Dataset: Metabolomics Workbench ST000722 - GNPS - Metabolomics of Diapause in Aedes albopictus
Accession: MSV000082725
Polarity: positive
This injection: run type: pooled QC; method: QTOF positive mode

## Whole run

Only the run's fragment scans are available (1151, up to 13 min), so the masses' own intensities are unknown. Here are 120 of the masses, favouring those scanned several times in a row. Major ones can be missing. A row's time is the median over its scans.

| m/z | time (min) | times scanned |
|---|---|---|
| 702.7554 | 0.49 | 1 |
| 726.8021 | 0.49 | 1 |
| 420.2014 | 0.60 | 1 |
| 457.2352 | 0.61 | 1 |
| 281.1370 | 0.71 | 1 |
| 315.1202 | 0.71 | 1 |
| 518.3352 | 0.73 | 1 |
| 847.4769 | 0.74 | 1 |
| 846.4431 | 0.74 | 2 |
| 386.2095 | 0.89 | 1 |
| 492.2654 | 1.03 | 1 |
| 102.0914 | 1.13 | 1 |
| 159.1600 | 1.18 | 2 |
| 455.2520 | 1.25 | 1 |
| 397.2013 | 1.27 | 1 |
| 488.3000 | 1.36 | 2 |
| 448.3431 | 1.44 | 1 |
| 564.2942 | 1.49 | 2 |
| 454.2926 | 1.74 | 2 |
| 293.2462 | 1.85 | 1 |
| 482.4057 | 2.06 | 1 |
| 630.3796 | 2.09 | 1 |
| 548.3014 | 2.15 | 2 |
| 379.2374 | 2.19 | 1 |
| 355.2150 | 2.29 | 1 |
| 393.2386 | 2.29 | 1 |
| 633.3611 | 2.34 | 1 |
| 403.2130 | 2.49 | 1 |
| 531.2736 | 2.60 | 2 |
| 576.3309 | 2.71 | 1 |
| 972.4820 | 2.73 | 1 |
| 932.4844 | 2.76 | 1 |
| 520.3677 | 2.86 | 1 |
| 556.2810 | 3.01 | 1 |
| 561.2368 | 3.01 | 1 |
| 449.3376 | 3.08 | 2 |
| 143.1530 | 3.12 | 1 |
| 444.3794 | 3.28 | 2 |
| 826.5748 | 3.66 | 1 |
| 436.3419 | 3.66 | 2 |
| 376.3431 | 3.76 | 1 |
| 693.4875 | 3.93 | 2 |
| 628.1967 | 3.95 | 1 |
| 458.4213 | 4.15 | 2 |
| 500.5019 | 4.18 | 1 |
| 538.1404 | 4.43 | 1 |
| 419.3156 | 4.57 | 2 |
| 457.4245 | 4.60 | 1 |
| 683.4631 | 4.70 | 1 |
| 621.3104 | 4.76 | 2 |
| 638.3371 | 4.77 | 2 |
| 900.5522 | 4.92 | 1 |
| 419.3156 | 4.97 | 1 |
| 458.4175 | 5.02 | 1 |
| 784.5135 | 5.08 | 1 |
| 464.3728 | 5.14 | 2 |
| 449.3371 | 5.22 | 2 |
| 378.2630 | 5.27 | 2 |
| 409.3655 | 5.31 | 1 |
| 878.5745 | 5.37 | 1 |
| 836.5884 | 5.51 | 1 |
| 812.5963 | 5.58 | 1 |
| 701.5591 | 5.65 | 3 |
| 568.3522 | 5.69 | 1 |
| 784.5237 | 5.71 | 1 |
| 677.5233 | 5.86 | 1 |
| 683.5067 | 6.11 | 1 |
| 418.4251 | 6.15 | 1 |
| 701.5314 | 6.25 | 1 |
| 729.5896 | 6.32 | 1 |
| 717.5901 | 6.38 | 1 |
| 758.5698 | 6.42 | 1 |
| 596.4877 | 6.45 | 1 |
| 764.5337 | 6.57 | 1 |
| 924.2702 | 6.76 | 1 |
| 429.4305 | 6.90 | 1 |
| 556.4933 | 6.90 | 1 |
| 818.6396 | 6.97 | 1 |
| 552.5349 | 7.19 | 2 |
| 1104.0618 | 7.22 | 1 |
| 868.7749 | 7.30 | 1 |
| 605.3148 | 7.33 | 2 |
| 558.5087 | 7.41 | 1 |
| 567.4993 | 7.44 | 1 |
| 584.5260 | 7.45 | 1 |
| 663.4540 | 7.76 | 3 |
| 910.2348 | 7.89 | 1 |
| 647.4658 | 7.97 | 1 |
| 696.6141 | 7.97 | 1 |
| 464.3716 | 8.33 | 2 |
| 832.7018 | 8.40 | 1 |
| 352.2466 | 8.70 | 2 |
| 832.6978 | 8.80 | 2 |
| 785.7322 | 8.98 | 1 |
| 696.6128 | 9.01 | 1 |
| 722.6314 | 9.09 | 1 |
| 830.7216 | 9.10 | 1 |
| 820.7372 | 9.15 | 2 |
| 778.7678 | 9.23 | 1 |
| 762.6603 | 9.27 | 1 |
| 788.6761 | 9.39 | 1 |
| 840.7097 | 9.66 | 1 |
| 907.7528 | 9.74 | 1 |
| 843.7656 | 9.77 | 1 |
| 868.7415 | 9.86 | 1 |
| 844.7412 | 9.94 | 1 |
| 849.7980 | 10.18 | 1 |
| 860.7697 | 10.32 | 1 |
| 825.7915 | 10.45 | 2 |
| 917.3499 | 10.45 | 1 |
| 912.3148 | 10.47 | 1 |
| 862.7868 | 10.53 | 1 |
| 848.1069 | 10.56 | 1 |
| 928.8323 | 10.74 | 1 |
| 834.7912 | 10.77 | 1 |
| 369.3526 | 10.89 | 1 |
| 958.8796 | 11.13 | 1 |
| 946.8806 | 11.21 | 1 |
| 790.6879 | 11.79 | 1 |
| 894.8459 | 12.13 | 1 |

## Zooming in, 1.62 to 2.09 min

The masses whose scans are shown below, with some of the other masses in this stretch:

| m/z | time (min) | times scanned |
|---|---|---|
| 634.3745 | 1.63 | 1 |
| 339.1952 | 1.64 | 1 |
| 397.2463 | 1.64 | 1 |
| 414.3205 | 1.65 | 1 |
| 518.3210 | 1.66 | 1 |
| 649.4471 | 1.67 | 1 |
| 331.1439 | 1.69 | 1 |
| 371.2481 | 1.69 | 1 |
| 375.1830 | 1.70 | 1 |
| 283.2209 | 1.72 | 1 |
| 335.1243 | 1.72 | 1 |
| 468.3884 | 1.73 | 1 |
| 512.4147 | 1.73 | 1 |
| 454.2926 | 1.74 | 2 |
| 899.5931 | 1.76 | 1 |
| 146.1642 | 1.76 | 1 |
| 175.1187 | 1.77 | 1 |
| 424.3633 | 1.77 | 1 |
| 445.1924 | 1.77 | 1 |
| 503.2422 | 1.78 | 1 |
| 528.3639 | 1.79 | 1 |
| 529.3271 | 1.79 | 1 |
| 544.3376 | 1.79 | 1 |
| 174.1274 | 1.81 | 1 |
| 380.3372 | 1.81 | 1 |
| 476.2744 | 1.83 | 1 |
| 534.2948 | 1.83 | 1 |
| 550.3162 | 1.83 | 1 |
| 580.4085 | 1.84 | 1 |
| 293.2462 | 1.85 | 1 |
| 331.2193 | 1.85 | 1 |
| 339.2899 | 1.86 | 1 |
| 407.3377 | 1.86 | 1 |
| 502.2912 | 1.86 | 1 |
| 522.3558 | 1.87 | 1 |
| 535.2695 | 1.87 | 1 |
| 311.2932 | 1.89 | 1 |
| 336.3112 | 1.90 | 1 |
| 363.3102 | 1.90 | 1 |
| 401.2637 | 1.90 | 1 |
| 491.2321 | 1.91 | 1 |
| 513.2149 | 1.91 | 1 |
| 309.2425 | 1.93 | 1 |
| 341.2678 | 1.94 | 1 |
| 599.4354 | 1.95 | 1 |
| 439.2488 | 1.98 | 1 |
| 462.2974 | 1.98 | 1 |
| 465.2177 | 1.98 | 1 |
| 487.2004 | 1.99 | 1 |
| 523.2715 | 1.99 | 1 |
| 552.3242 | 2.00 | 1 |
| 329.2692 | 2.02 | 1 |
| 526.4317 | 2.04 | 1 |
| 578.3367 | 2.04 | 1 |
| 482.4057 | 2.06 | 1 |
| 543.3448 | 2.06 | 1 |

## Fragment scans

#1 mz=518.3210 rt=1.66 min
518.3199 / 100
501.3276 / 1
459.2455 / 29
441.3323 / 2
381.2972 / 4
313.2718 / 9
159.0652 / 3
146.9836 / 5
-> Likely the lipid LPC 16:0 (C24H50NO7P, [M+Na]+).
Assigned peaks: 146.9836 C4H4O4P+ | 159.0652 C7H11O4+ | 313.2718 C19H37O3+ | 441.3323 C22H50O6P+ | 459.2455 C21H41NaO7P+ | 518.3199 C24H50NNaO7P+ precursor

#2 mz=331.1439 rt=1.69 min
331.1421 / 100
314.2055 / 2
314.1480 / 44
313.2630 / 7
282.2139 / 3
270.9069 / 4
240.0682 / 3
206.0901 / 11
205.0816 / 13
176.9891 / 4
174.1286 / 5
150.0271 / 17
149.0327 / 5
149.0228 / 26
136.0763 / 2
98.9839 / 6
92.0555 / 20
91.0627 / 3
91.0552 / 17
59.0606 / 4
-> Small ions: 174.1286 C12H16N+, 59.0606 C2H7N2+.

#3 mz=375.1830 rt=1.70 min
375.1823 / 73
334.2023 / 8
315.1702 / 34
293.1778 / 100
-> Ranked ion formulas (unconfirmed): C20H28N2O3P+, score 0.44.

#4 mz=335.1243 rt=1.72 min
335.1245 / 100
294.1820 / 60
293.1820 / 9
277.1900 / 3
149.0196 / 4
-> Best ion formula, uncertain: C19H20NaO4+. Another ion of the same compound would help confirm this.

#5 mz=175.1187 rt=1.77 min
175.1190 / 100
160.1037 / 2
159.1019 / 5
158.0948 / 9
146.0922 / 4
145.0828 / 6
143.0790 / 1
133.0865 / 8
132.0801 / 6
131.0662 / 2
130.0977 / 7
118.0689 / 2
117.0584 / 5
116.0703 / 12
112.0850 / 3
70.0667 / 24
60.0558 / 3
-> Composition C6H15N4O2+; not identified further.

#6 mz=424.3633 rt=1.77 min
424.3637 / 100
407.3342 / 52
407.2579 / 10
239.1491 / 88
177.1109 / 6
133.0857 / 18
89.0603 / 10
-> [M+NH4]+ of C22H46O6; probably Laureth-5, CCCCCCCCCCCCOCCOCCOCCOCCOCCO or a near isomer. Likely class: Organooxygen compounds.
Assigned peaks: 239.1491 C10H23O6+ | 407.3342 C22H47O6+ | 424.3637 C22H50NO6+ precursor

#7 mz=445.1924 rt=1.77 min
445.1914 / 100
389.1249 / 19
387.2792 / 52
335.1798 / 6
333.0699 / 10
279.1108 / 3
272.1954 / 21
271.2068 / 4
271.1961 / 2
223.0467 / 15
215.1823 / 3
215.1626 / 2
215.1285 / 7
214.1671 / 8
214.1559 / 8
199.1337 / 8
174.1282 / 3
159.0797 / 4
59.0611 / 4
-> Small ions: 174.1282 C12H16N+, 59.0611 C2H7N2+.

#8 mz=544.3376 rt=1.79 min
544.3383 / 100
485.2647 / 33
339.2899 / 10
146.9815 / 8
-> Likely formula C26H52NO7P ([M+Na]+, ion C26H52NNaO7P+). Likely class: Glycerophospholipids.
Assigned peaks: 146.9815 C2H5NaO4P+ | 339.2899 C21H39O3+ | 485.2647 C23H43NaO7P+ | 544.3383 C26H52NNaO7P+ precursor

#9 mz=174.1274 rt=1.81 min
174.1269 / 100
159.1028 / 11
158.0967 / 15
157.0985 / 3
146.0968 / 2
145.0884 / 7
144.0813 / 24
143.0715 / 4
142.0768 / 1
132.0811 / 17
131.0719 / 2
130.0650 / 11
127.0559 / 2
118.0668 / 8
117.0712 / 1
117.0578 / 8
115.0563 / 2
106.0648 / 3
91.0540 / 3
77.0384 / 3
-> Likely formula C12H15N ([M+H]+, ion C12H16N+).
Assigned peaks: 77.0384 C6H5+ | 91.0540 C7H7+ | 106.0648 C7H8N+ | 117.0578 C8H7N+• | 130.0650 C9H8N+ | 131.0719 C9H9N+• | 132.0811 C9H10N+ | 144.0813 C10H10N+ | 145.0884 C10H11N+• | 146.0968 C10H12N+ | 158.0967 C11H12N+ | 174.1269 C12H16N+ precursor

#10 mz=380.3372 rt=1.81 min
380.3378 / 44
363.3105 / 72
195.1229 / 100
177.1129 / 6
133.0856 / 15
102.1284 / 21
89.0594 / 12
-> Composition C20H46NO5+; not identified further. Likely class: Organooxygen compounds.
Assigned peaks: 195.1229 C8H19O5+ | 363.3105 C20H43O5+ | 380.3378 C20H46NO5+ precursor

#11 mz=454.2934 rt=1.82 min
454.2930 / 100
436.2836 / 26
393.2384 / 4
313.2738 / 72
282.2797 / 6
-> lysophosphatidylethanolamine; LPE 16:0; C21H44NO7P; [M+H]+.
Assigned peaks: 282.2797 C18H36NO+ | 313.2738 C19H37O3+ | 393.2384 C19H38O6P+ | 436.2836 C21H43NO6P+ | 454.2930 C21H45NO7P+ precursor

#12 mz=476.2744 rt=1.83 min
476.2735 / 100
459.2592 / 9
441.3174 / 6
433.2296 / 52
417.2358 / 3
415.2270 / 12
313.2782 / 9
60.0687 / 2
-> A weak lead: LPE 16:0, C21H44NO7P, [M+Na]+. Another ion of the same compound would help confirm this.
Assigned peaks: 417.2358 C19H39NaO6P+ | 433.2296 C19H39NaO7P+ | 476.2735 C21H44NNaO7P+ precursor

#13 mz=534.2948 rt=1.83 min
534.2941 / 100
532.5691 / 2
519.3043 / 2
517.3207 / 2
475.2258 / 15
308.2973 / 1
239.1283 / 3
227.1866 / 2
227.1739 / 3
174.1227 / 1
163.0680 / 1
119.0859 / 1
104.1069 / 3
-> Small ions: 174.1227 C7H16N3O2+, 119.0859 C9H11+, 104.1069 C5H14NO+.

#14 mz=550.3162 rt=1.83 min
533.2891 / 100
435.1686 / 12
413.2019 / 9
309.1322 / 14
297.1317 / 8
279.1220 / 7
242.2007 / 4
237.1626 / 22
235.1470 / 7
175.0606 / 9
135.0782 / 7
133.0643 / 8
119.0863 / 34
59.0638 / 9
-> Precursor loses NH3 to 533.2891. Small ions: 119.0863 C9H11+.

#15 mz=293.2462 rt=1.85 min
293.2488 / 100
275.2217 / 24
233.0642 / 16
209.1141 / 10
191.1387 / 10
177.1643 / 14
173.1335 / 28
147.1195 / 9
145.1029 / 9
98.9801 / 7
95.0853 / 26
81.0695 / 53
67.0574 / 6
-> Best ion formula, uncertain: C19H33O2+.

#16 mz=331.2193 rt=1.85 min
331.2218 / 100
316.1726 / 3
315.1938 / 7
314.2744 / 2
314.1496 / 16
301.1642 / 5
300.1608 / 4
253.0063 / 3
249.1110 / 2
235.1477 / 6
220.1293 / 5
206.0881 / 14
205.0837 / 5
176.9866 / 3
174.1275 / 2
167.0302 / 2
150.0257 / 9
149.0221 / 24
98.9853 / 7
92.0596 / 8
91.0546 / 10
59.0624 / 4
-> Small ions: 174.1275 C12H16N+, 91.0546 C7H7+.

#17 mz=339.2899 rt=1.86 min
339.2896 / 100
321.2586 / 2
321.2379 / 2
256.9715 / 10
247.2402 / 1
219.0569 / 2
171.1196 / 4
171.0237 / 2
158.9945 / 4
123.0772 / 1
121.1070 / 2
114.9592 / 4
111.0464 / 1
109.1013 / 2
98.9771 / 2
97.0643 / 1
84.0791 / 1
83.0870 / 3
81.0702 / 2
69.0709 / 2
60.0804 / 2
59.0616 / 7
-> Small ions: 109.1013 C8H13+, 81.0702 C6H9+, 60.0804 C3H10N+.

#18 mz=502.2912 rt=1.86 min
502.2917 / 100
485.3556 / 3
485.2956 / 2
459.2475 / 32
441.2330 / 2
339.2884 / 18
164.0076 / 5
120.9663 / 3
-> LPE 18:1, C23H46NO7P, [M+Na]+ (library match). Compound class: lysophosphatidylethanolamine.
Assigned peaks: 164.0076 C2H8NNaO4P+ | 459.2475 C21H41NaO7P+ | 502.2917 C23H46NNaO7P+ precursor

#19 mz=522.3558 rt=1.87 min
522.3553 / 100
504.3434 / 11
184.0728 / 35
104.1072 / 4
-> Comes out with scan 8, and together they fit one molecule, C26H52NO7P, as [M+Na]+ there and [M+H]+ here. lysophosphatidylcholine; LPC 18:1; C26H52NO7P; [M+H]+. Double-bond position and branching are not determined.
Assigned peaks: 104.1072 C5H14NO+ | 184.0728 C5H15NO4P+ | 504.3434 C26H51NO6P+ | 522.3553 C26H53NO7P+ precursor

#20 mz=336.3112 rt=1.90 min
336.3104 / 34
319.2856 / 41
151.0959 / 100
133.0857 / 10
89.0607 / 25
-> [M+NH4]+ of C18H38O4; probably Triethylene Glycol Monododecyl Ether, CCCCCCCCCCCCOCCOCCOCCO or a near isomer. Likely class: Organooxygen compounds.
Assigned peaks: 151.0959 C6H15O4+ | 319.2856 C18H39O4+ | 336.3104 C18H42NO4+ precursor

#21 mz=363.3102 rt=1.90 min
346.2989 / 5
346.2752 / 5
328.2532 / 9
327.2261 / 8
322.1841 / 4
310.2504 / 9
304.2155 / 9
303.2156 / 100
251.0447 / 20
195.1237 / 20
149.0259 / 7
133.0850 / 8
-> Best ion formula, uncertain: C20H43O5+.

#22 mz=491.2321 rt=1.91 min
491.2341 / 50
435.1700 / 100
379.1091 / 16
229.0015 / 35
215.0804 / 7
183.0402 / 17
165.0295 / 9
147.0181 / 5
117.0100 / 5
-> Best ion formula, uncertain: C23H41O7P2+. Likely class: Benzene and substituted derivatives.
Assigned peaks: 229.0015 C5H11O6P2+ | 379.1091 C15H25O7P2+ | 435.1700 C19H33O7P2+ | 491.2341 C23H41O7P2+ precursor

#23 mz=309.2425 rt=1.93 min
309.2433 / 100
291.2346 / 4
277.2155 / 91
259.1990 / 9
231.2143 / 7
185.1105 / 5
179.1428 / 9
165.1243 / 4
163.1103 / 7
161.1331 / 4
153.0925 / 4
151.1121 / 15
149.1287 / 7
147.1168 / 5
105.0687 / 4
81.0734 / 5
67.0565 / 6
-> Precursor loses CH4O to 277.2155. Ranked ion formulas (unconfirmed): C19H33O3+, score 0.91. If C19H33O3+: fragment formulas: 277.2155 C18H29O2+, 179.1428 C12H19O+, 161.1331 C12H17+, 151.1121 C10H15O+, 147.1168 C11H15+, 105.0687 C8H9+.

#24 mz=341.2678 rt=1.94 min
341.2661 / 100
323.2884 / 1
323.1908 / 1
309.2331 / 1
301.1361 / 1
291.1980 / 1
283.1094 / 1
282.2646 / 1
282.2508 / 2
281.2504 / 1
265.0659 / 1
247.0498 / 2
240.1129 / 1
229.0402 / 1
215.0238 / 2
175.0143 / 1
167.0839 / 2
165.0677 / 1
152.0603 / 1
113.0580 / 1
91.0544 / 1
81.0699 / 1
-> Comes out with scan 20, and together they fit one molecule, C18H38O4, as [M+NH4]+ there and [M+Na]+ here. So this ion is probably C18H38NaO4+.

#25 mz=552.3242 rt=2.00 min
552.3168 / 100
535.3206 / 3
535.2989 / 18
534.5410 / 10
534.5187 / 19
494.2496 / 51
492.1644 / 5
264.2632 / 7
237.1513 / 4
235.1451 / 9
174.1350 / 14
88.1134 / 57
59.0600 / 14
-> Precursor loses NH3 to 535.2989. Small ions: 59.0600 C2H7N2+.

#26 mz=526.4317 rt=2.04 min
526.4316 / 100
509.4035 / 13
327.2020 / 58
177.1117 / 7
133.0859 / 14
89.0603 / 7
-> Likely formula C27H56O8 ([M+NH4]+, ion C27H60NO8+). Likely class: Organooxygen compounds.
Assigned peaks: 327.2020 C14H31O8+ | 509.4035 C27H57O8+ | 526.4316 C27H60NO8+ precursor

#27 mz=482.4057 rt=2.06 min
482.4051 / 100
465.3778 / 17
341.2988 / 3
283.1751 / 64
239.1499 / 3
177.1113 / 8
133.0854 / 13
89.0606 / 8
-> Likely formula C25H52O7 ([M+NH4]+, ion C25H56NO7+). Likely class: Organooxygen compounds.
Candidates for C25H52O7 [M+NH4]+, with the chance of each: CCCCCCCCCCCCCOCCOCCOCCOCCOCCOCCO (0.22) | CCCCCCCCCCCC(C)OCCOCCOCCOCCOCCOCCO (in silico) (0.10) | something else (0.68)
Assigned peaks: 239.1499 C10H23O6+ | 283.1751 C12H27O7+ | 465.3778 C25H53O7+ | 482.4051 C25H56NO7+ precursor

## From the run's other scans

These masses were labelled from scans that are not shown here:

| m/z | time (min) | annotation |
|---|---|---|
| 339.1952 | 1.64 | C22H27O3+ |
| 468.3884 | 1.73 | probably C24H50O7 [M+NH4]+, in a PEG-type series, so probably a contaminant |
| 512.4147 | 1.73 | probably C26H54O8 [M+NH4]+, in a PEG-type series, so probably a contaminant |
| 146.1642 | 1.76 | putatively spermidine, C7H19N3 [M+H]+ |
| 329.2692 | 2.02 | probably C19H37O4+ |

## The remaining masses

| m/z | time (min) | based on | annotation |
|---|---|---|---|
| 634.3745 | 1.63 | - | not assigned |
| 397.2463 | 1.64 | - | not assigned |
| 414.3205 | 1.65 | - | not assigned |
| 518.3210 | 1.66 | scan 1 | likely LPC 16:0, C24H50NO7P [M+Na]+ |
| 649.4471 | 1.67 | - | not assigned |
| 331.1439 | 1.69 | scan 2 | not assigned |
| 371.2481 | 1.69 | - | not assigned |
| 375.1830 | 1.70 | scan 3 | not assigned |
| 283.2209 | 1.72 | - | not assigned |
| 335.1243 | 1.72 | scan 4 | tentatively C19H20NaO4+ |
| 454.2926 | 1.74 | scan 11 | LPE 16:0, C21H44NO7P [M+H]+ |
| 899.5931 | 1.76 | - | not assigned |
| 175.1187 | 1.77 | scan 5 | probably C6H15N4O2+ |
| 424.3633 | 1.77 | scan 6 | likely Laureth-5 or an isomer, C22H46O6 [M+NH4]+, usually a lab contaminant |
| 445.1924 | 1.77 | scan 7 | not assigned |
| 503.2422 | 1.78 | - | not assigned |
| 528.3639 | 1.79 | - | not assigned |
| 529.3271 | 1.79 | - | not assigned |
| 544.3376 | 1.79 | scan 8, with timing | probably [M+Na]+ of the molecule that gives 522.3558 (LPC 18:1) |
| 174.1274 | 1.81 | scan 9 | probably C12H15N [M+H]+ |
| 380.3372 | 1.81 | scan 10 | C20H46NO5+, in a PEG-type series, so probably a contaminant |
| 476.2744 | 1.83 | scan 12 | tentatively LPE 16:0, C21H44NO7P [M+Na]+ |
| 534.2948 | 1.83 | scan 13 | not assigned |
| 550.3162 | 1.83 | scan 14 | not assigned |
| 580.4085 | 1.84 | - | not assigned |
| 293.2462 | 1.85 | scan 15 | tentatively C19H33O2+ |
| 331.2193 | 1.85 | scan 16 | not assigned |
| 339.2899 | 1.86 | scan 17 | not assigned |
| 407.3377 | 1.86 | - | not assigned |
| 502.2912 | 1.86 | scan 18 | putatively LPE 18:1, C23H46NO7P [M+Na]+ |
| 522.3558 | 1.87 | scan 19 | LPC 18:1, C26H52NO7P [M+H]+ |
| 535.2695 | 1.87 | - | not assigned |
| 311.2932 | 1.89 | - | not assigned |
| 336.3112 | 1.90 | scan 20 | likely Triethylene Glycol Monododecyl Ether or an isomer, C18H38O4 [M+NH4]+, usually a lab contaminant |
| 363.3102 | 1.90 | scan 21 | tentatively C20H43O5+ |
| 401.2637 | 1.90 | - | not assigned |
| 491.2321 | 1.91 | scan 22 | tentatively C23H41O7P2+ |
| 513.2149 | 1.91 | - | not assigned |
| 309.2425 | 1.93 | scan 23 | not assigned |
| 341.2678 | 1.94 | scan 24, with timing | probably [M+Na]+ of the molecule that gives 336.3112 (likely Triethylene Glycol Monododecyl Ether or an isomer), usually a lab contaminant |
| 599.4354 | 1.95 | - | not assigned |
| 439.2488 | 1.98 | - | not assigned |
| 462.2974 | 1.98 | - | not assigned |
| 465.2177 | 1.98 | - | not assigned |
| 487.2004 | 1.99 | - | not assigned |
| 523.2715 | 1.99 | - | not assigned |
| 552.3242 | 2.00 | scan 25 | not assigned |
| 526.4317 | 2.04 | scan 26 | probably C27H56O8 [M+NH4]+, in a PEG-type series, so probably a contaminant |
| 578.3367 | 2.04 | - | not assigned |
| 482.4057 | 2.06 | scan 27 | probably C25H52O7 [M+NH4]+, in a PEG-type series, so probably a contaminant |
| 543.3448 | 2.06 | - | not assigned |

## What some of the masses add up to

- At 1.87 min, 2 masses probably come from one molecule, LPC 18:1 (C26H52NO7P): 522.3558 [M+H]+ and 544.3376 [M+Na]+.
- At 1.90 min, 2 masses probably come from one molecule, likely Triethylene Glycol Monododecyl Ether or an isomer (C18H38O4), usually a lab contaminant: 336.3112 [M+NH4]+ and 341.2678 [M+Na]+.